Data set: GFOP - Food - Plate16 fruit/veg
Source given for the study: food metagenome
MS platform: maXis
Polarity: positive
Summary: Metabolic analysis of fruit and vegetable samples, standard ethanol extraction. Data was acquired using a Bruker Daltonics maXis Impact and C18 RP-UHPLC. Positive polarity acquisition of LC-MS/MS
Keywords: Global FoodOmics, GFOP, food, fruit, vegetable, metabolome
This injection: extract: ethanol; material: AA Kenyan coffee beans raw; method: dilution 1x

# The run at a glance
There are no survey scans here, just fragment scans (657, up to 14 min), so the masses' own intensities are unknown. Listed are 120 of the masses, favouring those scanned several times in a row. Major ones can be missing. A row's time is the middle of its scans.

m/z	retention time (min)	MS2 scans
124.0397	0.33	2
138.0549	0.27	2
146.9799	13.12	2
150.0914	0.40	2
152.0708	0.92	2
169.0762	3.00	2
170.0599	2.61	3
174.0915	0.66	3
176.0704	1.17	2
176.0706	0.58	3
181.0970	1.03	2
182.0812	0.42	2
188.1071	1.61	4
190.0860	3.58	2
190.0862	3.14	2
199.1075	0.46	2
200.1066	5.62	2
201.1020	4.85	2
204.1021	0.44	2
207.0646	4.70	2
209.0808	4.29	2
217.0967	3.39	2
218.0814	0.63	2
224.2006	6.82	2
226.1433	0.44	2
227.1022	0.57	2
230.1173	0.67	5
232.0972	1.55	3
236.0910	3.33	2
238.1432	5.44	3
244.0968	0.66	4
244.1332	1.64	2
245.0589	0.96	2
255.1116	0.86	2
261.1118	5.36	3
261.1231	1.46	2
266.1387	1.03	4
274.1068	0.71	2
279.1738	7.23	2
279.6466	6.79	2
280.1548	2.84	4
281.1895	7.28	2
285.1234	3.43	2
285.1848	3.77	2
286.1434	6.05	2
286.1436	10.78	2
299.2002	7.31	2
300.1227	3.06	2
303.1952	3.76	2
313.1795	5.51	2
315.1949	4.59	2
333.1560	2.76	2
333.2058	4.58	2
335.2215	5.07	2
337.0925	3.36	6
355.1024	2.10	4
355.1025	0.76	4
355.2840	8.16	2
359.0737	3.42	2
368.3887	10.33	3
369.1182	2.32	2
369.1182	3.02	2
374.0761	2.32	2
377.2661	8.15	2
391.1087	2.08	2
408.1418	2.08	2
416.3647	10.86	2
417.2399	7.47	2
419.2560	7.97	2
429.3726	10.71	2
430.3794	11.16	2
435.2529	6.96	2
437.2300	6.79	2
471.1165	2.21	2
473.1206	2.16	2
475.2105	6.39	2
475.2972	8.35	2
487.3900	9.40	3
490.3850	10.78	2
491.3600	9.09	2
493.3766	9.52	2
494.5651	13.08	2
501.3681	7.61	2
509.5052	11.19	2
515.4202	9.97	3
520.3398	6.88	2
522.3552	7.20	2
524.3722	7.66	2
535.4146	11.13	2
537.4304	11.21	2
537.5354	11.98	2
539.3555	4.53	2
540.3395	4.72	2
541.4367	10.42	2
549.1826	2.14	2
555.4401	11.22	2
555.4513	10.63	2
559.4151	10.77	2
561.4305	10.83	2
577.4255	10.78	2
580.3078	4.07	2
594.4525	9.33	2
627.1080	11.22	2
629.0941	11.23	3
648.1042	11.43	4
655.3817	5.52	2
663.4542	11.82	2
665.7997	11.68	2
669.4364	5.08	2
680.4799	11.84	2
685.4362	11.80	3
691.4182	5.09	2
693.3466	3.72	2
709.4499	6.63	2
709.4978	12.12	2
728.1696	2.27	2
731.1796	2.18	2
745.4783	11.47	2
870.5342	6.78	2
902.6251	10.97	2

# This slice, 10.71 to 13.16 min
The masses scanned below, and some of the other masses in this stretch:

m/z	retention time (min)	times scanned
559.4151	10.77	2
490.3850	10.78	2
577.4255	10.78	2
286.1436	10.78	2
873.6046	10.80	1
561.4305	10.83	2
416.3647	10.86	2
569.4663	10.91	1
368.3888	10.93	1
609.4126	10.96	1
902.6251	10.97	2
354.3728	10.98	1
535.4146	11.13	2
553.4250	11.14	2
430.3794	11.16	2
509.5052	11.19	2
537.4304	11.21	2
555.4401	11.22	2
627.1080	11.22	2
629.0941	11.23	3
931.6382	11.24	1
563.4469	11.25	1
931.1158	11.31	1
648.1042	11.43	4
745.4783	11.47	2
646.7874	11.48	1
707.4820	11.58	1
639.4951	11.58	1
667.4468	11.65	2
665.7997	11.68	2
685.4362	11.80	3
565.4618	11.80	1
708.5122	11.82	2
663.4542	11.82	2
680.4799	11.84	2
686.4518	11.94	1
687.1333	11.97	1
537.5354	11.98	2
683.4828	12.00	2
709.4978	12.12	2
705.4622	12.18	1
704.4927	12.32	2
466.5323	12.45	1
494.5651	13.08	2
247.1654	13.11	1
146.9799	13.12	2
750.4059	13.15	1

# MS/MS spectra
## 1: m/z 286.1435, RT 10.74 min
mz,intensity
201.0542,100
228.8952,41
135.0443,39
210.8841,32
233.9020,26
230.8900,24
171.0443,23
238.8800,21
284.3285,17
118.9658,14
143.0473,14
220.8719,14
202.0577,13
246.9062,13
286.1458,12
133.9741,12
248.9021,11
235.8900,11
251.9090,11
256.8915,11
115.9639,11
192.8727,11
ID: The ion is C17H20NO3+. This scan alone may not settle the call. Some main peaks are unassigned, so the spectrum may be mixed.

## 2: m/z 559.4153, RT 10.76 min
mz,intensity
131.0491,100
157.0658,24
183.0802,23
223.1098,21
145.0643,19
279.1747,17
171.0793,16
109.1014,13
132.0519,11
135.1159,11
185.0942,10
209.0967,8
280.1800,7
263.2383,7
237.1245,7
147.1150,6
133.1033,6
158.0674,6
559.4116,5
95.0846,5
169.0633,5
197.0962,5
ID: Tentative composition C38H55O3+. Another ion of the same compound would help confirm this.
Peak formulas, by exact mass:
559.4116 = precursor
279.1747 = C20H23O+
209.0967 = C15H13O+
197.0962 = C14H13O+
183.0802 = C13H11O+
157.0658 = C11H9O+
145.0643 = C10H9O+
131.0491 = C9H7O+
109.1014 = C8H13+
95.0846 = C7H11+

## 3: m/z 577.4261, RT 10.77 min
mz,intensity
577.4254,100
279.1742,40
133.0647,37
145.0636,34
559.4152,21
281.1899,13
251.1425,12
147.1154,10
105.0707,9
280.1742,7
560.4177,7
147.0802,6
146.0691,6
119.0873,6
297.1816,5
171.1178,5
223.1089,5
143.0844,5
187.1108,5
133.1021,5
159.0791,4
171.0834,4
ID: Tentative composition C38H57O4+.
Peak formulas, by exact mass:
577.4254 = precursor
559.4152 = C38H55O3+ (loss of H2O)
281.1899 = C20H25O+
279.1742 = C20H23O+
251.1425 = C18H19O+
171.1178 = C13H15+
147.0802 = C10H11O+
133.1021 = C10H13+
133.0647 = C9H9O+
105.0707 = C8H9+

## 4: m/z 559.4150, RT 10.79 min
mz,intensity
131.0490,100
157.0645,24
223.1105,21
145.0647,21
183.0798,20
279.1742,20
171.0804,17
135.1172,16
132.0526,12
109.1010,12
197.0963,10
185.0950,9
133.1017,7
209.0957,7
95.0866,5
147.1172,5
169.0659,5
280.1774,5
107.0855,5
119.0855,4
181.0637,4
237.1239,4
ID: Tentative composition C38H55O3+. Another ion of the same compound would help confirm this.
Peak formulas, by exact mass:
279.1742 = C20H23O+
209.0957 = C15H13O+
197.0963 = C14H13O+
183.0798 = C13H11O+
171.0804 = C12H11O+
157.0645 = C11H9O+
147.1172 = C11H15+
145.0647 = C10H9O+
135.1172 = C10H15+
133.1017 = C10H13+
131.0490 = C9H7O+
119.0855 = C9H11+
109.1010 = C8H13+
107.0855 = C8H11+
95.0866 = C7H11+

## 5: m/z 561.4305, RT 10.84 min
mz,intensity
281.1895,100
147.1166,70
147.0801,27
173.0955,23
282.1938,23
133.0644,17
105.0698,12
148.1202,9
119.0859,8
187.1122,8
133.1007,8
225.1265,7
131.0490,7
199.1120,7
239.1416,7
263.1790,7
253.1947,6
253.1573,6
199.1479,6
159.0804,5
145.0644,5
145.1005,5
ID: Low-mass fragments fit 147.1166 C11H15+, 133.1007 C10H13+, 119.0859 C9H11+, 105.0698 C8H9+.

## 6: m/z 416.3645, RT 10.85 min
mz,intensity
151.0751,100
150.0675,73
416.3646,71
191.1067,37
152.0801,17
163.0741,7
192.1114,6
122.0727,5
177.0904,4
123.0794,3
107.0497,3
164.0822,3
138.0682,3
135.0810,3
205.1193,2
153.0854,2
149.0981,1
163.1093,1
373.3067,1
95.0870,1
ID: Formula candidates: C24H51NO2P+, score 0.15.

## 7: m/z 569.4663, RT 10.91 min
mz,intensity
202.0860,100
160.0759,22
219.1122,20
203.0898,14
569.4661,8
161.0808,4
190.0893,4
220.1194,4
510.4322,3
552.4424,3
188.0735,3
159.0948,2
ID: The ion is C36H61N2O3+.
Peak formulas, by exact mass:
569.4661 = precursor
219.1122 = C12H15N2O2+
202.0860 = C12H12NO2+
160.0759 = C10H10NO+

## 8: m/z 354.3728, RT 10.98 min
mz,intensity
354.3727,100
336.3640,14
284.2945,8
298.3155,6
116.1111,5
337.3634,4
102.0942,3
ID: Tentative composition C23H48NO+. This spectrum alone may not be enough to confirm it.
Peak formulas, by exact mass:
354.3727 = precursor
336.3640 = C23H46N+ (loss of H2O)
284.2945 = C18H38NO+ (loss of C5H10)
Candidates for C23H47NO [M+H]+, with the chance of each:
CCCCCCCCCCCCCCCCCCCCCNC(C)=O (in silico) 8%
N-icosyl-N-methylacetamide, CCCCCCCCCCCCCCCCCCCCN(C)C(C)=O 4%
none of these 88%

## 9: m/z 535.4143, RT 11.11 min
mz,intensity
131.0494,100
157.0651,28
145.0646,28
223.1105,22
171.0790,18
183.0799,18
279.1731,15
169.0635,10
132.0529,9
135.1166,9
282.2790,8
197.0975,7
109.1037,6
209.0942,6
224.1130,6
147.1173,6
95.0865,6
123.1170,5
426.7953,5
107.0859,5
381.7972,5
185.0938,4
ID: Tentative composition C36H55O3+. Another ion of the same compound would help confirm this.
Peak formulas, by exact mass:
183.0799 = C13H11O+
157.0651 = C11H9O+
147.1173 = C11H15+
145.0646 = C10H9O+
135.1166 = C10H15+
131.0494 = C9H7O+
123.1170 = C9H15+
107.0859 = C8H11+
95.0865 = C7H11+

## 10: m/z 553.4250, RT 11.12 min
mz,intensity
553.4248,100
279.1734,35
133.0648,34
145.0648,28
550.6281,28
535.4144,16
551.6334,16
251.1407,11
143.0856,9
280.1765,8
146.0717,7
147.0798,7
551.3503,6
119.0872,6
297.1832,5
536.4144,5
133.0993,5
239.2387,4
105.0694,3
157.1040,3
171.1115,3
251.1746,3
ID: Tentative composition C36H57O4+.
Peak formulas, by exact mass:
553.4248 = precursor
535.4144 = C36H55O3+ (loss of H2O)
279.1734 = C20H23O+
147.0798 = C10H11O+
145.0648 = C10H9O+
143.0856 = C11H11+
133.0648 = C9H9O+
105.0694 = C8H9+

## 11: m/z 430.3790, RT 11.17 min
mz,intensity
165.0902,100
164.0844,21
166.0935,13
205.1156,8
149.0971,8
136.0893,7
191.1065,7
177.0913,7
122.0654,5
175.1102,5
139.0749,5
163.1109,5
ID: Formula candidates: C27H48N3O+, score 0.09.

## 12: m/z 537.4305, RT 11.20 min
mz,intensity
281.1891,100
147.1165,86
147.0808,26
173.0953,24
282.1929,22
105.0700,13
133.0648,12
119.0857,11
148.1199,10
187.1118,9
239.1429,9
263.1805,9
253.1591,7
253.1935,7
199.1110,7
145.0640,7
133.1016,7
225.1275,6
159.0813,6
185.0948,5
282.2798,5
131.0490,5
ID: Tentative composition C36H57O3+. Another ion of the same compound would help confirm this.
Peak formulas, by exact mass:
281.1891 = C20H25O+
263.1805 = C20H23+
253.1591 = C18H21O+
239.1429 = C17H19O+
225.1275 = C16H17O+
199.1110 = C14H15O+
187.1118 = C13H15O+
173.0953 = C12H13O+
159.0813 = C11H11O+
147.1165 = C11H15+
147.0808 = C10H11O+
145.0640 = C10H9O+
133.1016 = C10H13+
133.0648 = C9H9O+
131.0490 = C9H7O+
119.0857 = C9H11+
105.0700 = C8H9+

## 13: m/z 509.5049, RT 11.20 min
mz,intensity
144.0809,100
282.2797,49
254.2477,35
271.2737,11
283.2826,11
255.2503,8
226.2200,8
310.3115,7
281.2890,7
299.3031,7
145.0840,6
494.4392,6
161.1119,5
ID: Tentative composition C32H65N2O2+. This scan alone may not settle the call.

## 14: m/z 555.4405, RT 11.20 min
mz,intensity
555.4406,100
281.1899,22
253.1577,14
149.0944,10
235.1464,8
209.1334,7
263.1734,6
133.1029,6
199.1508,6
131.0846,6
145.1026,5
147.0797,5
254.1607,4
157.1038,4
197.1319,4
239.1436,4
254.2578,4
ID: Tentative composition C36H59O4+.

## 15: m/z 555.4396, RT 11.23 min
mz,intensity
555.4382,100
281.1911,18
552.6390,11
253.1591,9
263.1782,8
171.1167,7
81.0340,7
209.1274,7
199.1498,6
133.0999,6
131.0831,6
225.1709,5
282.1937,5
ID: Tentative composition C36H59O4+.

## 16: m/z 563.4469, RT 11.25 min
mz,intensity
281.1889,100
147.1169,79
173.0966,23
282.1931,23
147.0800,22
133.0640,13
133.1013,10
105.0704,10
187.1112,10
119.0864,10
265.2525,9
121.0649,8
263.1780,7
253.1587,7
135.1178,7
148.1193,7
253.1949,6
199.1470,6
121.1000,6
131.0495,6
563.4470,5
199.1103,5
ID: Low-mass fragments fit 147.1169 C11H15+, 133.1013 C10H13+, 121.0649 C8H9O+, 105.0704 C8H9+.

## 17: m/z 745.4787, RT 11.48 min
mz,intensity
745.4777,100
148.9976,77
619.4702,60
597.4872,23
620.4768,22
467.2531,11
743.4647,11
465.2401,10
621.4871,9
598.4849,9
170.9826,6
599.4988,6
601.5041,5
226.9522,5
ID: Likely formula C41H71O8P ([M+Na]+, ion C41H71NaO8P+). Likely class: Glycerophospholipids.
Peak formulas, by exact mass:
745.4777 = precursor
621.4871 = C39H66NaO4+
599.4988 = C37H68NaO4+
467.2531 = C23H41NaO6P+
465.2401 = C25H38O6P+
170.9826 = C4H5NaO4P+
148.9976 = C2H7NaO4P+

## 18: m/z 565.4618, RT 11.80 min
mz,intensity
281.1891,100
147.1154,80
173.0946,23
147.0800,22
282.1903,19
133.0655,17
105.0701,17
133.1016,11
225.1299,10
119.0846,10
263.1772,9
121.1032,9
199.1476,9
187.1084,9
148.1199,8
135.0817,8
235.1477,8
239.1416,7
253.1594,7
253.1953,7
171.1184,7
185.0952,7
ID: Tentative composition C38H61O3+.
Peak formulas, by exact mass:
281.1891 = C20H25O+
253.1953 = C19H25+
253.1594 = C18H21O+
235.1477 = C18H19+
199.1476 = C15H19+
147.0800 = C10H11O+
133.1016 = C10H13+
133.0655 = C9H9O+
105.0701 = C8H9+

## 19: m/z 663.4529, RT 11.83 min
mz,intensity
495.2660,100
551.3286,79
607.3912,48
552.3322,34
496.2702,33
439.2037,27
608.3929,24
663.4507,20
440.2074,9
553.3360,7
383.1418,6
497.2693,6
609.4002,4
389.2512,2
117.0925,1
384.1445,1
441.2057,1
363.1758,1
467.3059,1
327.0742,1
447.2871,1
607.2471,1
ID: Level 2: Tris(2,4-di-tert-butylphenyl)phosphate | C42H63O4P | [M+H]+ | CC(C)(C)c1ccc(OP(=O)(Oc2ccc(C(C)(C)C)cc2C(C)(C)C)Oc2ccc(C(C)(C)C)cc2C(C)(C)C)c(C(C)(C)C)c1. Class: Organic acids and derivatives / Organic phosphoric acids and derivatives.
Peak formulas, by exact mass:
663.4507 = precursor
607.3912 = C38H56O4P+ (loss of C4H8)
551.3286 = C34H48O4P+
495.2660 = C30H40O4P+
439.2037 = C26H32O4P+
383.1418 = C22H24O4P+

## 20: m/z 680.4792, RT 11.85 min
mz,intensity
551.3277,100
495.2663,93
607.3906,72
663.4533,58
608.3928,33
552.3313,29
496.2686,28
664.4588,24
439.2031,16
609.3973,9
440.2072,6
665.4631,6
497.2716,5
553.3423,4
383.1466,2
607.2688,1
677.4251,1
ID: Comes out with scan 19, and together they fit one molecule, C42H63O4P, as [M+H]+ there and [M+NH4]+ here. [M+NH4]+ of C42H63O4P, probably Tris(2,4-di-tert-butylphenyl)phosphate, CC(C)(C)c1ccc(OP(=O)(Oc2ccc(C(C)(C)C)cc2C(C)(C)C)Oc2ccc(C(C)(C)C)cc2C(C)(C)C)c(C(C)(C)C)c1. Likely class: Organic phosphoric acids and derivatives.
Peak formulas, by exact mass:
663.4533 = C42H64O4P+ (loss of NH3)
607.3906 = C38H56O4P+ (loss of C4H11N)
553.3423 = C34H50O4P+
551.3277 = C34H48O4P+
495.2663 = C30H40O4P+
439.2031 = C26H32O4P+
Candidates for C42H63O4P [M+NH4]+, with the chance of each:
Tris(2,4-di-tert-butylphenyl)phosphate, CC(C)(C)c1ccc(OP(=O)(Oc2ccc(C(C)(C)C)cc2C(C)(C)C)Oc2ccc(C(C)(C)C)cc2C(C)(C)C)c(C(C)(C)C)c1 80%
none of these 20%

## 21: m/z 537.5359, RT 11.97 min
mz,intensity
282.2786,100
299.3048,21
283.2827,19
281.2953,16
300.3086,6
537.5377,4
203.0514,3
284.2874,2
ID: [M+H]+ of C34H68N2O2; a weak lead is N-[2-(hexadecanoylamino)ethyl]hexadecanamide, CCCCCCCCCCCCCCCC(=O)NCCNC(=O)CCCCCCCCCCCCCCC or something close to it. Likely class: Fatty Acyls.
Peak formulas, by exact mass:
537.5377 = precursor
299.3048 = C18H39N2O+
282.2786 = C18H36NO+
281.2953 = C18H37N2+

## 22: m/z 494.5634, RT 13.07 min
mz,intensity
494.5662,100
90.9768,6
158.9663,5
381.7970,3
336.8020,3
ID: Likely inorganic or metal-containing ion.

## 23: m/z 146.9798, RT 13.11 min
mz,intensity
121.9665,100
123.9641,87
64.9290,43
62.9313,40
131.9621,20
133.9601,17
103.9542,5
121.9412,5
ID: Likely inorganic or metal-containing ion.

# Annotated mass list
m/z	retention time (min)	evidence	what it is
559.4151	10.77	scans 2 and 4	tentatively C38H55O3+
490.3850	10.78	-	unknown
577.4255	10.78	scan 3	tentatively C38H57O4+
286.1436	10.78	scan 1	probably C17H20NO3+ (the spectrum may be mixed)
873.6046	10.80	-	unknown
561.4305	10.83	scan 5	unknown
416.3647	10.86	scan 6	unknown
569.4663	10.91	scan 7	C36H61N2O3+
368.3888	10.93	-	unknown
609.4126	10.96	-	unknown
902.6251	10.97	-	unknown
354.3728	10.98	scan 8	tentatively C23H48NO+
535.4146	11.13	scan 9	tentatively C36H55O3+
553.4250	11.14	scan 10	tentatively C36H57O4+
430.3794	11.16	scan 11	unknown
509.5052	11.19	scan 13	tentatively C32H65N2O2+
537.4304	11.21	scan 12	tentatively C36H57O3+
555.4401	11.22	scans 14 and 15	tentatively C36H59O4+
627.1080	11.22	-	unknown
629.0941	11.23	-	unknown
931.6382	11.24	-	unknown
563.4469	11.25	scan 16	unknown
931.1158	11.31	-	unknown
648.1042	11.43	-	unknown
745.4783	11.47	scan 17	probably C41H71O8P [M+Na]+
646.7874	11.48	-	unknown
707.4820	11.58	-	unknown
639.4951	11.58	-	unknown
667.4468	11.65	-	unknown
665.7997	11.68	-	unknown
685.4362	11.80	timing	probably [M+Na]+ of the molecule that gives 663.4542 (putatively Tris(2,4-di-tert-butylphenyl)phosphate), usually a lab contaminant
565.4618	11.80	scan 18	tentatively C38H61O3+
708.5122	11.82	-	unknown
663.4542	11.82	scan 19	putatively Tris(2,4-di-tert-butylphenyl)phosphate, C42H63O4P [M+H]+, usually a lab contaminant
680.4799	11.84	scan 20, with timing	probably [M+NH4]+ of the molecule that gives 663.4542 (putatively Tris(2,4-di-tert-butylphenyl)phosphate), usually a lab contaminant
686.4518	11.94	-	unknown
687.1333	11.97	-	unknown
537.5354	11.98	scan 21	tentatively N-[2-(hexadecanoylamino)ethyl]hexadecanamide or an isomer, C34H68N2O2 [M+H]+, usually a lab contaminant
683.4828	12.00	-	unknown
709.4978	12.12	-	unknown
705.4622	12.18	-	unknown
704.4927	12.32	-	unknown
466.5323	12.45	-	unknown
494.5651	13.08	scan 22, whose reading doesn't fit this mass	unknown
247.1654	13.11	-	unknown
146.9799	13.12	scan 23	probably an inorganic or metal-containing ion
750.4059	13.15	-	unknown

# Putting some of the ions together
- At 11.82 min, 3 masses probably come from one molecule, putatively Tris(2,4-di-tert-butylphenyl)phosphate (C42H63O4P), usually a lab contaminant: 663.4542 [M+H]+, 685.4362 [M+Na]+ and 680.4799 [M+NH4]+.